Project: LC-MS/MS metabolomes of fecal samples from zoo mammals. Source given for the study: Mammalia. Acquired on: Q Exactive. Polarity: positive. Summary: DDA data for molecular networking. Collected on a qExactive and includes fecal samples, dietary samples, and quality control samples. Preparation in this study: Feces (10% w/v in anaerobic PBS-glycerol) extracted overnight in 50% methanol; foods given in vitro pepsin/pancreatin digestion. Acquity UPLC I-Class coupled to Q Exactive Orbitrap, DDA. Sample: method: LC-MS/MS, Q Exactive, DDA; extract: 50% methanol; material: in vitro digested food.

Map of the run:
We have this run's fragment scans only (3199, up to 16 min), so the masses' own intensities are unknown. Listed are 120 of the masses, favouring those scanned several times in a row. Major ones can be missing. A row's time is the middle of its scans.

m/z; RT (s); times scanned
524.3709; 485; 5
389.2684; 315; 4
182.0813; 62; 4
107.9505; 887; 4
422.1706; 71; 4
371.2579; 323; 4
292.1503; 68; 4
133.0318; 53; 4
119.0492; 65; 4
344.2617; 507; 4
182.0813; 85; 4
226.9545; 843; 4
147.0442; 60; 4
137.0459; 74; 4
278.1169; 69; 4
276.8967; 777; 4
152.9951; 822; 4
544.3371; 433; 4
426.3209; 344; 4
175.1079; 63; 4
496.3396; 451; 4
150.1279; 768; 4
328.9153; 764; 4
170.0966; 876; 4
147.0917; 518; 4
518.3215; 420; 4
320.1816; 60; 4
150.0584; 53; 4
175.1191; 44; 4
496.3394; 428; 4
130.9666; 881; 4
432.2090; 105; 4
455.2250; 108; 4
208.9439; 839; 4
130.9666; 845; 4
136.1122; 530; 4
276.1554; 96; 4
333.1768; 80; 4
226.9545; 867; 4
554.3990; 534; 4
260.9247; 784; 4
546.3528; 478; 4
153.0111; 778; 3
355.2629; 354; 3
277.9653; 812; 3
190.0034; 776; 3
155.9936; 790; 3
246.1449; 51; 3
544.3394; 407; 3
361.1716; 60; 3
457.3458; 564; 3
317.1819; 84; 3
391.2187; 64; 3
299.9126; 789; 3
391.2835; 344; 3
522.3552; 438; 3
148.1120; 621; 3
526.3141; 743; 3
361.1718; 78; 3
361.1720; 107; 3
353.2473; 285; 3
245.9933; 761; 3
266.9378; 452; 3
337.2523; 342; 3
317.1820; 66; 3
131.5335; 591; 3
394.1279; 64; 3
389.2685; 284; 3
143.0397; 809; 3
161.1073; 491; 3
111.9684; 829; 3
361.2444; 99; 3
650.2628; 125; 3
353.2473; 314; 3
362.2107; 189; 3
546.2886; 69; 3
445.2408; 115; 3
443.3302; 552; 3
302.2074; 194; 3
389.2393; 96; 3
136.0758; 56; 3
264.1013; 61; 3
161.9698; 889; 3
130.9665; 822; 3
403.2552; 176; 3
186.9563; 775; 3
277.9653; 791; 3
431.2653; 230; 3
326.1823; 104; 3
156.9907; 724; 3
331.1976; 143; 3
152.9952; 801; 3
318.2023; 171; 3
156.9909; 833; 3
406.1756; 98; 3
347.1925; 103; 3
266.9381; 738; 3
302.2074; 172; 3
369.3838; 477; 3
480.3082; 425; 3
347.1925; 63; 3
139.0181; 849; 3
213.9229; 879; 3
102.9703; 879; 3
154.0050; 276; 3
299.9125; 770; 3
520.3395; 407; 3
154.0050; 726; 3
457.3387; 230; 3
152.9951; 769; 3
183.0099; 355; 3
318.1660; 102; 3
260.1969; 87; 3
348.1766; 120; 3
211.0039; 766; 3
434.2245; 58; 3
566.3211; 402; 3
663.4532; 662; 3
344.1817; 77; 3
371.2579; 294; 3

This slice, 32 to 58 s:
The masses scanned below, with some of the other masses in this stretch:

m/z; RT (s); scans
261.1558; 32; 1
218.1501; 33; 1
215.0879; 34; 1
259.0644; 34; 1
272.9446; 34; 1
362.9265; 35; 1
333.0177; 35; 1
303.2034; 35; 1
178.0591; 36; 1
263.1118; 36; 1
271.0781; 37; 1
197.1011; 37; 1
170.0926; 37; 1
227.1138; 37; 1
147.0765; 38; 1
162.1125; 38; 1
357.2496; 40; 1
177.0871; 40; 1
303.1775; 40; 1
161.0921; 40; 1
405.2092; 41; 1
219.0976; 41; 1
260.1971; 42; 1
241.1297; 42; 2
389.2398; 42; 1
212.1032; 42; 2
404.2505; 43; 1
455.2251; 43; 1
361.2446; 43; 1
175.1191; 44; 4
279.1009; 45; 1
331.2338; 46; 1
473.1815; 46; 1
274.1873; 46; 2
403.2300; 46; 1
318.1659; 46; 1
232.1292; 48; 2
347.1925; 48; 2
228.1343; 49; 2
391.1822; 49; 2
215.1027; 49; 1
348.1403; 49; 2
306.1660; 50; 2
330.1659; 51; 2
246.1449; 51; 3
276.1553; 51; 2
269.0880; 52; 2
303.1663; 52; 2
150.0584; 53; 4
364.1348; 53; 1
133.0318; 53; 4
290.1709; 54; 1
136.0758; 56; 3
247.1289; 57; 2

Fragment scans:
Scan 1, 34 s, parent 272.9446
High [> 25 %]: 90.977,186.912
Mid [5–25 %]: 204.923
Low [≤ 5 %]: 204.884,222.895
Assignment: Likely inorganic or metal-containing ion.

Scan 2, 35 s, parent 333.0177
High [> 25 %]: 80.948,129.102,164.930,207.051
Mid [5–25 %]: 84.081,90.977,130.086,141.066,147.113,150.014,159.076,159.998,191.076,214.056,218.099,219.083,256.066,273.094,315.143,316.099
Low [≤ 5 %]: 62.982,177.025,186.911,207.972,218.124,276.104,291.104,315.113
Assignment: Small ions: 130.086 C6H12NO2+, 129.102 C6H13N2O+, 84.081 C5H10N+. No confident formula. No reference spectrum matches.

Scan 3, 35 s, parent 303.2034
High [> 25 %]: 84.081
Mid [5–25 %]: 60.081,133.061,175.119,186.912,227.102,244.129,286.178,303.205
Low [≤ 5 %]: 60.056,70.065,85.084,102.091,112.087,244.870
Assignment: Precursor loses C3H9N to 244.129. Formula candidates: C13H27N4O4+, score 0.56. Top candidate: [M+H]+ of C13H26N4O4. If C13H27N4O4+: fragments: 244.129 C10H18N3O4+, 175.119 C6H15N4O2+, 133.061 C4H9N2O3+, 84.081 C5H10N+, 60.081 C3H10N+. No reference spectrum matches.

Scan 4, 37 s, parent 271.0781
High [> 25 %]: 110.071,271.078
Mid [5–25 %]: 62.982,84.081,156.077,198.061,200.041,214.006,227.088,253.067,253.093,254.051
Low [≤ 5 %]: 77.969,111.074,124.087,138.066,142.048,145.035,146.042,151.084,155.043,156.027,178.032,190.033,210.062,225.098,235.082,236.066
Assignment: Precursor loses NH3 to 254.051, H2O to 253.067, CO2 to 227.088. Small ions: 84.081 C5H10N+. No confident formula. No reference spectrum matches.

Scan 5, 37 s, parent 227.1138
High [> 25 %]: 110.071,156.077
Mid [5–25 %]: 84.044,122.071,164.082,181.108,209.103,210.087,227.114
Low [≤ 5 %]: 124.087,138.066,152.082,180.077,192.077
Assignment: [M+H]+ of Carnosine (C9H14N4O3); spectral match. NCCC(=O)NC(Cc1c[nH]cn1)C(=O)O. Belongs to Organic acids and derivatives > Peptidomimetics.
Assigned peaks:
- 110.071 = C5H8N3+ histidine immonium
- 122.071 = C6H8N3+
- 138.066 = C6H8N3O+ loss of C3H7NO2
- 152.082 = C7H10N3O+ loss of C2H5NO2
- 156.077 = C6H10N3O2+ from *NC(Cc1c[nH]cn1)C(=O)O
- 164.082 = C8H10N3O+ loss of CH5NO2
- 180.077 = C8H10N3O2+ loss of CH5NO
- 181.108 = C8H13N4O+ loss of CH2O2
- 192.077 = C9H10N3O2+ loss of H2O + NH3
- 209.103 = C9H13N4O2+ loss of H2O
- 210.087 = C9H12N3O3+ loss of NH3
- 227.114 = precursor

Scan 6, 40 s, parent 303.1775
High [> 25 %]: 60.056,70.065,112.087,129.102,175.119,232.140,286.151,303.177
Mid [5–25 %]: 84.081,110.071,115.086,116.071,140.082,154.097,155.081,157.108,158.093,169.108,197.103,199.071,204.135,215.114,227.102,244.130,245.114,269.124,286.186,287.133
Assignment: The ion is C11H23N6O4+. Likely class: Carboxylic acids and derivatives.
Assigned peaks:
- 70.065 = C4H8N+
- 84.081 = C5H10N+
- 110.071 = C5H8N3+
- 112.087 = C5H10N3+
- 115.086 = C5H11N2O+
- 116.071 = C5H10NO2+
- 129.102 = C6H13N2O+
- 140.082 = C6H10N3O+
- 154.097 = C7H12N3O+
- 155.081 = C7H11N2O2+
- 157.108 = C6H13N4O+
- 158.093 = C6H12N3O2+
- 169.108 = C7H13N4O+
- 175.119 = C6H15N4O2+
- 197.103 = C8H13N4O2+
- 199.071 = C8H11N2O4+
- 204.135 = C8H18N3O3+ loss of C3H5N3O
- 215.114 = C8H15N4O3+ loss of C3H8N2O
- 232.140 = C8H18N5O3+ loss of C3H5NO
- 244.130 = C10H18N3O4+ loss of CH5N3
- 286.151 = C11H20N5O4+ loss of NH3
- 303.177 = precursor

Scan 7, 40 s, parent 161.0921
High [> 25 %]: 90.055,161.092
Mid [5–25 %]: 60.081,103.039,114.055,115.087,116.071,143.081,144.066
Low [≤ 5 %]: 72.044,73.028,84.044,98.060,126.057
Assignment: Likely formula C6H12N2O3 ([M+H]+, ion C6H13N2O3+).
Candidates for C6H12N2O3 [M+H]+, with the chance of each:
- NCCC(=O)NCCC(=O)O: 0.52
- beta-Ala-Ala, CC(NC(=O)CCN)C(=O)O: 0.07
- not listed: 0.41
Assigned peaks:
- 60.081 = C3H10N+
- 90.055 = C3H8NO2+ loss of C3H5NO
- 103.039 = C4H7O3+ loss of C2H6N2
- 114.055 = C5H8NO2+ loss of CH5NO
- 115.087 = C5H11N2O+ loss of CH2O2
- 116.071 = C5H10NO2+ loss of CH3NO
- 143.081 = C6H11N2O2+ loss of H2O
- 144.066 = C6H10NO3+ loss of NH3
- 161.092 = precursor

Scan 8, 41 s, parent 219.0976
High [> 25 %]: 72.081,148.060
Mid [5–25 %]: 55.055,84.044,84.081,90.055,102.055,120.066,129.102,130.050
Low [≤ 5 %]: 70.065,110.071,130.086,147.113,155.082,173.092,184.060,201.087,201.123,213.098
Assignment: Likely formula C8H14N2O5 ([M+H]+, ion C8H15N2O5+). Likely class: Carboxylic acids and derivatives.
Candidates for C8H14N2O5 [M+H]+, with the chance of each:
- Alanine glutamate, CC(N)C(=O)NC(CCC(=O)O)C(=O)O: 0.47
- not listed: 0.53
Assigned peaks:
- 55.055 = C4H7+
- 72.081 = C4H10N+
- 84.044 = C4H6NO+
- 84.081 = C5H10N+
- 90.055 = C3H8NO2+
- 102.055 = C4H8NO2+
- 120.066 = C4H10NO3+ loss of C4H5NO2
- 129.102 = C6H13N2O+ loss of C2H2O4
- 130.050 = C5H8NO3+ loss of C3H7NO2
- 148.060 = C5H10NO4+ loss of C3H5NO

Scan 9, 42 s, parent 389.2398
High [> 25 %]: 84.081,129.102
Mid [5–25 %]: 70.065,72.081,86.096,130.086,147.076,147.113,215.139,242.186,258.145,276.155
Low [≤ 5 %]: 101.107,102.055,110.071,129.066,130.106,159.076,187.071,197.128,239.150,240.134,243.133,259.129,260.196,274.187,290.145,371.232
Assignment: [M+H]+ of C17H32N4O6; a weak lead is glutamylleucyllysine, CC(C)CC(NC(=O)C(N)CCC(=O)O)C(=O)NC(CCCCN)C(=O)O or something close to it. Likely class: Polypeptides.
Candidates for C17H32N4O6 [M+H]+, with the chance of each:
- glutamylleucyllysine, CC(C)CC(NC(=O)C(N)CCC(=O)O)C(=O)NC(CCCCN)C(=O)O: 0.21
- leucylglutamyllysine, CC(C)CC(N)C(=O)NC(CCC(=O)O)C(=O)NC(CCCCN)C(=O)O: 0.09
- glutamylisoleucyllysine, CCC(C)C(NC(=O)C(N)CCC(=O)O)C(=O)NC(CCCCN)C(=O)O: 0.06
- IEK, CCC(C)C(N)C(=O)NC(CCC(=O)O)C(=O)NC(CCCCN)C(=O)O: 0.04
- not listed: 0.60
Assigned peaks:
- 70.065 = C4H8N+
- 72.081 = C4H10N+
- 84.081 = C5H10N+
- 86.096 = C5H12N+
- 129.102 = C6H13N2O+
- 130.086 = C6H12NO2+
- 147.076 = C5H11N2O3+
- 147.113 = C6H15N2O2+
- 215.139 = C10H19N2O3+
- 242.186 = C12H24N3O2+
- 258.145 = C11H20N3O4+
- 276.155 = C11H22N3O5+

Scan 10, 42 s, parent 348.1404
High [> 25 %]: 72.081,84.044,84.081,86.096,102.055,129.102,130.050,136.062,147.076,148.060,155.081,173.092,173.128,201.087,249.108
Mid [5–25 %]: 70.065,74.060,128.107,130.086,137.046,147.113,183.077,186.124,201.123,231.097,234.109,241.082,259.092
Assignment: [M+H]+ of C13H21N3O8; a weak lead is Glu-Ala-Glu, CC(NC(=O)C(N)CCC(=O)O)C(=O)NC(CCC(=O)O)C(=O)O or something close to it.
Candidates for C13H21N3O8 [M+H]+, with the chance of each:
- Glu-Ala-Glu, CC(NC(=O)C(N)CCC(=O)O)C(=O)NC(CCC(=O)O)C(=O)O: 0.26
- Ala-Glu-Glu, CC(N)C(=O)NC(CCC(=O)O)C(=O)NC(CCC(=O)O)C(=O)O: 0.08
- not listed: 0.66
Assigned peaks:
- 70.065 = C4H8N+
- 72.081 = C4H10N+
- 74.060 = C3H8NO+
- 84.044 = C4H6NO+
- 84.081 = C5H10N+
- 86.096 = C5H12N+
- 102.055 = C4H8NO2+
- 128.107 = C7H14NO+
- 129.102 = C6H13N2O+
- 130.050 = C5H8NO3+
- 130.086 = C6H12NO2+
- 147.076 = C5H11N2O3+
- 147.113 = C6H15N2O2+
- 148.060 = C5H10NO4+
- 155.081 = C7H11N2O2+
- 173.092 = C7H13N2O3+
- 173.128 = C8H17N2O2+
- 183.077 = C8H11N2O3+
- 186.124 = C8H16N3O2+
- 201.087 = C8H13N2O4+
- 201.123 = C9H17N2O3+
- 231.097 = C9H15N2O5+
- 234.109 = C8H16N3O5+
- 241.082 = C10H13N2O5+
- 249.108 = C9H17N2O6+ loss of C4H5NO2
- 259.092 = C10H15N2O6+ loss of C3H7NO2

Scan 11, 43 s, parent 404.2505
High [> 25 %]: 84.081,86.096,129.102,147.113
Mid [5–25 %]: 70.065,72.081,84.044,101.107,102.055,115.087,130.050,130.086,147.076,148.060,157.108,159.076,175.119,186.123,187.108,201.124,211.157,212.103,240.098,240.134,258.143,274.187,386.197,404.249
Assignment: Ion C17H34N5O6+; neutral C17H33N5O6, RDBE 4; structure open.
Assigned peaks:
- 70.065 = C4H8N+
- 72.081 = C4H10N+
- 84.044 = C4H6NO+
- 84.081 = C5H10N+
- 86.096 = C5H12N+
- 101.107 = C5H13N2+
- 102.055 = C4H8NO2+
- 115.087 = C5H11N2O+
- 129.102 = C6H13N2O+
- 130.050 = C5H8NO3+
- 130.086 = C6H12NO2+
- 147.076 = C5H11N2O3+
- 147.113 = C6H15N2O2+
- 148.060 = C5H10NO4+
- 157.108 = C6H13N4O+
- 159.076 = C6H11N2O3+
- 175.119 = C6H15N4O2+
- 186.123 = C8H16N3O2+
- 187.108 = C8H15N2O3+
- 201.124 = C9H17N2O3+
- 212.103 = C9H14N3O3+
- 240.134 = C11H18N3O3+
- 274.187 = C11H24N5O3+
- 404.249 = precursor

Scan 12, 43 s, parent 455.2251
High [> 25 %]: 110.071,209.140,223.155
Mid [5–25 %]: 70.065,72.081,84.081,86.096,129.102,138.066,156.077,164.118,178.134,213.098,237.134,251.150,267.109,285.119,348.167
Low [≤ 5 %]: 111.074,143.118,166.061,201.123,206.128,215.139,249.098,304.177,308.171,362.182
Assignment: Likely formula C19H30N6O7 ([M+H]+, ion C19H31N6O7+). Likely class: Polypeptides.
Assigned peaks:
- 70.065 = C4H8N+
- 72.081 = C4H10N+
- 84.081 = C5H10N+
- 86.096 = C5H12N+
- 110.071 = C5H8N3+
- 129.102 = C6H13N2O+
- 138.066 = C6H8N3O+
- 156.077 = C6H10N3O2+
- 164.118 = C9H14N3+
- 178.134 = C10H16N3+
- 209.140 = C10H17N4O+
- 213.098 = C8H13N4O3+
- 223.155 = C11H19N4O+
- 237.134 = C11H17N4O2+
- 251.150 = C12H19N4O2+
- 267.109 = C11H15N4O4+
- 285.119 = C11H17N4O5+
- 348.167 = C16H22N5O4+

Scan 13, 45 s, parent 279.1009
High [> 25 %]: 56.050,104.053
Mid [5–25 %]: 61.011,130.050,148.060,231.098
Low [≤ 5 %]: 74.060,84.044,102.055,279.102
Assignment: Likely formula C10H18N2O5S ([M+H]+, ion C10H19N2O5S+). Likely class: Carboxylic acids and derivatives.
Candidates for C10H18N2O5S [M+H]+, with the chance of each:
- Met-Glu, CSCCC(N)C(=O)NC(CCC(=O)O)C(=O)O: 0.59
- not listed: 0.41
Assigned peaks:
- 56.050 = C3H6N+
- 61.011 = C2H5S+
- 84.044 = C4H6NO+
- 104.053 = C4H10NS+
- 130.050 = C5H8NO3+
- 148.060 = C5H10NO4+
- 231.098 = C9H15N2O5+ loss of CH4S
- 279.102 = precursor

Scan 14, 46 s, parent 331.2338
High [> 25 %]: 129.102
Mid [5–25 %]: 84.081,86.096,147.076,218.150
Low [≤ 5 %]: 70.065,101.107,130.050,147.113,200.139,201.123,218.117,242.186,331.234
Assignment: [M+H]+ of C15H30N4O4; a weak lead is Lys-Leu-Ala, CC(C)CC(NC(=O)C(N)CCCCN)C(=O)NC(C)C(=O)O or something close to it.
Assigned peaks:
- 84.081 = C5H10N+
- 86.096 = C5H12N+
- 129.102 = C6H13N2O+
- 147.076 = C5H11N2O3+
- 201.123 = C9H17N2O3+
- 218.150 = C9H20N3O3+
- 331.234 = precursor

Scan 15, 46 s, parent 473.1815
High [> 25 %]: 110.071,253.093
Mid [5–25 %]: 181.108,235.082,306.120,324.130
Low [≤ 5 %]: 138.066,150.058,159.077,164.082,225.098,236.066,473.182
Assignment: Likely formula C18H28N6O7S ([M+H]+, ion C18H29N6O7S+). Likely class: Polypeptides.
Candidates for C18H28N6O7S [M+H]+, with the chance of each:
- CSCCC(NC(=O)C(C)NC(=O)C(CC(=O)O)NC(=O)C(N)Cc1cnc[nH]1)C(=O)O (in silico): 0.21
- not listed: 0.79
Assigned peaks:
- 110.071 = C5H8N3+
- 138.066 = C6H8N3O+
- 150.058 = C5H12NO2S+
- 181.108 = C8H13N4O+
- 235.082 = C10H11N4O3+
- 253.093 = C10H13N4O4+
- 306.120 = C13H16N5O4+
- 324.130 = C13H18N5O5+
- 473.182 = precursor

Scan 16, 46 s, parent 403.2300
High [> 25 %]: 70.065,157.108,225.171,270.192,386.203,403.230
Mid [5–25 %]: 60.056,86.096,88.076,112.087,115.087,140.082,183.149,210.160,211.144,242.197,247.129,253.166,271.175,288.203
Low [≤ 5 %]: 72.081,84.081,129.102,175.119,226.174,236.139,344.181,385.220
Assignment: [M+H]+ of C16H30N6O6; a weak lead is Arg-Ile-Asp, CCC(C)C(NC(=O)C(N)CCCN=C(N)N)C(=O)NC(CC(=O)O)C(=O)O or something close to it. Likely class: Polypeptides.
Candidates for C16H30N6O6 [M+H]+, with the chance of each:
- Arg-Ile-Asp, CCC(C)C(NC(=O)C(N)CCCN=C(N)N)C(=O)NC(CC(=O)O)C(=O)O: 0.10
- Arg-Leu-Asp, CC(C)CC(NC(=O)C(N)CCCN=C(N)N)C(=O)NC(CC(=O)O)C(=O)O: 0.09
- not listed: 0.81
Assigned peaks:
- 70.065 = C4H8N+
- 72.081 = C4H10N+
- 84.081 = C5H10N+
- 86.096 = C5H12N+
- 88.076 = C4H10NO+
- 112.087 = C5H10N3+
- 115.087 = C5H11N2O+
- 129.102 = C6H13N2O+
- 140.082 = C6H10N3O+
- 157.108 = C6H13N4O+
- 175.119 = C6H15N4O2+
- 183.149 = C10H19N2O+
- 210.160 = C11H20N3O+
- 211.144 = C11H19N2O2+
- 225.171 = C11H21N4O+
- 236.139 = C12H18N3O2+
- 242.197 = C11H24N5O+
- 247.129 = C10H19N2O5+
- 253.166 = C12H21N4O2+
- 270.192 = C12H24N5O2+
- 288.203 = C12H26N5O3+
- 344.181 = C15H26N3O6+ loss of CH5N3
- 385.220 = C16H29N6O5+ loss of H2O
- 386.203 = C16H28N5O6+ loss of NH3
- 403.230 = precursor

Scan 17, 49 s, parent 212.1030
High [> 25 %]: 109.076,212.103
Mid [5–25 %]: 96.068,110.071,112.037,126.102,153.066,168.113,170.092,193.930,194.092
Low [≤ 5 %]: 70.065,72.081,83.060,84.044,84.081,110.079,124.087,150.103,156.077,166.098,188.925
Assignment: Likely N-Acetyl-3-methylhistidine, CC(=O)NC(Cc1cncn1C)C(=O)O (C9H13N3O3, [M+H]+). Likely class: Carboxylic acids and derivatives.
Candidates for C9H13N3O3 [M+H]+, with the chance of each:
- N-Acetyl-3-methylhistidine, CC(=O)NC(Cc1cncn1C)C(=O)O: 0.70
- N-Acetyl-1-methyl-histidine, CC(=O)NC(Cc1cn(C)cn1)C(=O)O: 0.07
- not listed: 0.23
Assigned peaks:
- 70.065 = C4H8N+
- 109.076 = C6H9N2+
- 110.071 = C5H8N3+ histidine immonium
- 126.102 = C6H12N3+ loss of C3H2O3
- 153.066 = C7H9N2O2+ from *C(Cc1cncn1C)C(=O)O
- 166.098 = C8H12N3O+ loss of CH2O2
- 168.113 = C8H14N3O+ loss of CO2
- 170.092 = C7H12N3O2+ loss of C2H2O
- 194.092 = C9H12N3O2+ loss of H2O
- 212.103 = precursor

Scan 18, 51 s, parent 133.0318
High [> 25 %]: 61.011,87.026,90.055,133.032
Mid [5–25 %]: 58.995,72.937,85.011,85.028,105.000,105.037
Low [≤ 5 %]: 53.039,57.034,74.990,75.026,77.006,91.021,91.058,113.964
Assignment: Likely formula C5H8O2S ([M+H]+, ion C5H9O2S+).
Candidates for C5H8O2S [M+H]+, with the chance of each:
- 3-methylsulfanyloxolan-2-one, CSC1CCOC1=O: 0.42
- not listed: 0.58
Assigned peaks:
- 57.034 = C3H5O+ loss of C2H4OS
- 58.995 = C2H3S+ loss of C3H6O2
- 61.011 = C2H5S+ loss of C3H4O2
- 75.026 = C3H7S+ loss of C2H2O2
- 85.011 = C4H5S+ loss of CH4O2
- 85.028 = C4H5O2+ loss of CH4S
- 87.026 = C4H7S+ loss of CH2O2
- 105.000 = C3H5O2S+ loss of C2H4
- 105.037 = C4H9OS+ loss of CO
- 133.032 = precursor

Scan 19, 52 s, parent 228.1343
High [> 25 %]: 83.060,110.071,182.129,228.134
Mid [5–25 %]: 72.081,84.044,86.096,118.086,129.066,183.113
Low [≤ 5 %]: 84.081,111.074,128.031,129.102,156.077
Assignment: The ion is C10H18N3O3+. Likely class: Carboxylic acids and derivatives.
Assigned peaks:
- 72.081 = C4H10N+
- 83.060 = C4H7N2+
- 84.044 = C4H6NO+
- 86.096 = C5H12N+
- 110.071 = C5H8N3+
- 118.086 = C5H12NO2+
- 129.066 = C5H9N2O2+ loss of C5H9NO
- 156.077 = C6H10N3O2+ loss of C4H8O
- 182.129 = C9H16N3O+ loss of CH2O2
- 183.113 = C9H15N2O2+ loss of CH3NO
- 228.134 = precursor

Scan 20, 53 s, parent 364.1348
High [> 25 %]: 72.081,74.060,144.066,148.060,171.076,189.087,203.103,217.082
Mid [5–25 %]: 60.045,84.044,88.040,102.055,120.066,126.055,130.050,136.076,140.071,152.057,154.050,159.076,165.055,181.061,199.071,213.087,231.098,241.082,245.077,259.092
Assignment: Likely formula C13H21N3O9 ([M+H]+, ion C13H22N3O9+).
Candidates for C13H21N3O9 [M+H]+, with the chance of each:
- Asp-Thr-Glu, CC(O)C(NC(=O)C(N)CC(=O)O)C(=O)NC(CCC(=O)O)C(=O)O: 0.19
- Ser-Glu-Glu, NC(CO)C(=O)NC(CCC(=O)O)C(=O)NC(CCC(=O)O)C(=O)O: 0.05
- not listed: 0.76
Assigned peaks:
- 60.045 = C2H6NO+
- 72.081 = C4H10N+
- 74.060 = C3H8NO+
- 84.044 = C4H6NO+
- 88.040 = C3H6NO2+
- 102.055 = C4H8NO2+
- 120.066 = C4H10NO3+
- 126.055 = C6H8NO2+
- 130.050 = C5H8NO3+
- 136.076 = C8H10NO+
- 140.071 = C7H10NO2+
- 144.066 = C6H10NO3+
- 148.060 = C5H10NO4+
- 154.050 = C7H8NO3+
- 159.076 = C6H11N2O3+
- 165.055 = C9H9O3+
- 171.076 = C7H11N2O3+
- 181.061 = C8H9N2O3+
- 189.087 = C7H13N2O4+
- 199.071 = C8H11N2O4+
- 203.103 = C8H15N2O4+
- 213.087 = C9H13N2O4+
- 217.082 = C8H13N2O5+
- 231.098 = C9H15N2O5+
- 241.082 = C10H13N2O5+
- 245.077 = C9H13N2O6+
- 259.092 = C10H15N2O6+

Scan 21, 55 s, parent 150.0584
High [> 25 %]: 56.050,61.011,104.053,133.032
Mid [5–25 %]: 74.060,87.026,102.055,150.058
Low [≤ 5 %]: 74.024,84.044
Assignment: Neutral formula C5H11NO2S ([M+H]+); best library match Methionine, SMILES CSCCC(N)C(=O)O. Belongs to Organic acids and derivatives > Carboxylic acids and derivatives.
Assigned peaks:
- 56.050 = C3H6N+ loss of C2H6O2S
- 61.011 = C2H5S+ loss of C3H7NO2
- 74.024 = C2H4NO2+ loss of C3H8S
- 74.060 = C3H8NO+ loss of C2H4OS
- 84.044 = C4H6NO+
- 87.026 = C4H7S+ loss of CH5NO2
- 102.055 = C4H8NO2+ loss of CH4S
- 104.053 = C4H10NS+ loss of CH2O2
- 133.032 = C5H9O2S+ loss of NH3
- 150.058 = precursor

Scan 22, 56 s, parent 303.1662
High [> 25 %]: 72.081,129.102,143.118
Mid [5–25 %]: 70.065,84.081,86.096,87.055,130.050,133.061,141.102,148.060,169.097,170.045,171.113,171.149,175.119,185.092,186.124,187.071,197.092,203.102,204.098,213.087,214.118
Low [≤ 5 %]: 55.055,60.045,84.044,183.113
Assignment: Likely formula C12H22N4O5 ([M+H]+, ion C12H23N4O5+).
Candidates for C12H22N4O5 [M+H]+, with the chance of each:
- Val-Ala-Asn, CC(NC(=O)C(N)C(C)C)C(=O)NC(CC(N)=O)C(=O)O: 0.21
- not listed: 0.79
Assigned peaks:
- 70.065 = C4H8N+
- 72.081 = C4H10N+
- 84.081 = C5H10N+
- 86.096 = C5H12N+
- 87.055 = C3H7N2O+
- 129.102 = C6H13N2O+
- 130.050 = C5H8NO3+
- 133.061 = C4H9N2O3+
- 141.102 = C7H13N2O+
- 143.118 = C7H15N2O+
- 148.060 = C5H10NO4+
- 169.097 = C8H13N2O2+
- 170.045 = C7H8NO4+
- 171.113 = C8H15N2O2+
- 171.149 = C9H19N2O+
- 175.119 = C6H15N4O2+
- 185.092 = C8H13N2O3+
- 186.124 = C8H16N3O2+
- 187.071 = C7H11N2O4+
- 197.092 = C9H13N2O3+
- 203.102 = C8H15N2O4+
- 204.098 = C7H14N3O4+ loss of C5H9NO
- 213.087 = C9H13N2O4+ loss of C3H10N2O
- 214.118 = C9H16N3O3+ loss of C3H7NO2

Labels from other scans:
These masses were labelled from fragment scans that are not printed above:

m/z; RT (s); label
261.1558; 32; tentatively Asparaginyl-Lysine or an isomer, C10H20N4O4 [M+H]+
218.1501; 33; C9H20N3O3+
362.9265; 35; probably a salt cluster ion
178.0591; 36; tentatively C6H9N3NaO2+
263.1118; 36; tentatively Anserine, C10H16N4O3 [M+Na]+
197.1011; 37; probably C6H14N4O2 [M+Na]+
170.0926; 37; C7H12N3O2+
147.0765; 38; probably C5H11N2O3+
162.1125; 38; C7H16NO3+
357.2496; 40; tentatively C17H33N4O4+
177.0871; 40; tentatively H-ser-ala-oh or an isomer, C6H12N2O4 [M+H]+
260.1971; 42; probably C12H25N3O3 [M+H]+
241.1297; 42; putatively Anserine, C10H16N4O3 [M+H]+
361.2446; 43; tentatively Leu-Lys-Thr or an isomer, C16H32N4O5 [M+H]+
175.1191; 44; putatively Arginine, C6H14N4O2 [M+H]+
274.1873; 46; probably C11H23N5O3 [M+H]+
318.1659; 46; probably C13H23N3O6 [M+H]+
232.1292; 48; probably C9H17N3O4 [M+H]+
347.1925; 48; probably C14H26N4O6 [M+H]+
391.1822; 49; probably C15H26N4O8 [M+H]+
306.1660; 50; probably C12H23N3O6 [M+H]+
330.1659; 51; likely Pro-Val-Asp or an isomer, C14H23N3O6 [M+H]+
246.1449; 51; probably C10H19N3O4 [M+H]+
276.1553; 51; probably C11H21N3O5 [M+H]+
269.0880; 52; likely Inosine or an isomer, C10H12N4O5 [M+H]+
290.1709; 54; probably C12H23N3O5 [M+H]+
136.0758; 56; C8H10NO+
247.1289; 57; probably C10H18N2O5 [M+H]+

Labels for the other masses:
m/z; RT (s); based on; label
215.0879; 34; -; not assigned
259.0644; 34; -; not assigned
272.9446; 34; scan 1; probably an inorganic or metal-containing ion
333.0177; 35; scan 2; not assigned
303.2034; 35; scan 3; not assigned
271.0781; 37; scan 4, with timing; probably [M+2Na-H]+ of the molecule that gives 227.1138 (putatively Carnosine)
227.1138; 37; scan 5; putatively Carnosine, C9H14N4O3 [M+H]+
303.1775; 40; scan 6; C11H23N6O4+
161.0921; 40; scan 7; probably C6H12N2O3 [M+H]+
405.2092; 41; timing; probably [M+2Na-H]+ of the molecule that gives 361.2446 (tentatively Leu-Lys-Thr or an isomer)
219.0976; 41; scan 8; probably C8H14N2O5 [M+H]+
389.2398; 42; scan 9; tentatively glutamylleucyllysine or an isomer, C17H32N4O6 [M+H]+
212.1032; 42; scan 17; likely N-Acetyl-3-methylhistidine, C9H13N3O3 [M+H]+
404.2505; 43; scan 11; C17H34N5O6+
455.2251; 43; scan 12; probably C19H30N6O7 [M+H]+
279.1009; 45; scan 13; probably C10H18N2O5S [M+H]+
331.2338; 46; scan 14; tentatively Lys-Leu-Ala or an isomer, C15H30N4O4 [M+H]+
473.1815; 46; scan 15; probably C18H28N6O7S [M+H]+
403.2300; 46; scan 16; tentatively Arg-Ile-Asp or an isomer, C16H30N6O6 [M+H]+
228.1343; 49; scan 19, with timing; probably [M+H-H2O]+ of the molecule that gives 246.1449 (C10H19N3O4)
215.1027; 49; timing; probably [M+H-NH3]+ of the molecule that gives 232.1292 (C9H17N3O4)
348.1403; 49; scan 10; tentatively Glu-Ala-Glu or an isomer, C13H21N3O8 [M+H]+
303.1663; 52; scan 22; probably C12H22N4O5 [M+H]+
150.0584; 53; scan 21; putatively Methionine, C5H11NO2S [M+H]+
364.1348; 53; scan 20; probably C13H21N3O9 [M+H]+
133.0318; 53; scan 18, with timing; probably [M+H-NH3]+ of the molecule that gives 150.0584 (putatively Methionine)

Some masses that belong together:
- At 37 s, 2 masses probably come from one molecule, putatively Carnosine (C9H14N4O3): 227.1138 [M+H]+ and 271.0781 [M+2Na-H]+.
- At 43 s, 2 masses probably come from one molecule, tentatively Leu-Lys-Thr or an isomer (C16H32N4O5): 361.2446 [M+H]+ and 405.2092 [M+2Na-H]+.
- At 48 s, 2 masses probably come from one molecule, C9H17N3O4: 232.1292 [M+H]+ and 215.1027 [M+H-NH3]+.
- At 51 s, 2 masses probably come from one molecule, C10H19N3O4: 246.1449 [M+H]+ and 228.1343 [M+H-H2O]+.
- At 53 s, 2 masses probably come from one molecule, putatively Methionine (C5H11NO2S): 150.0584 [M+H]+ and 133.0318 [M+H-NH3]+.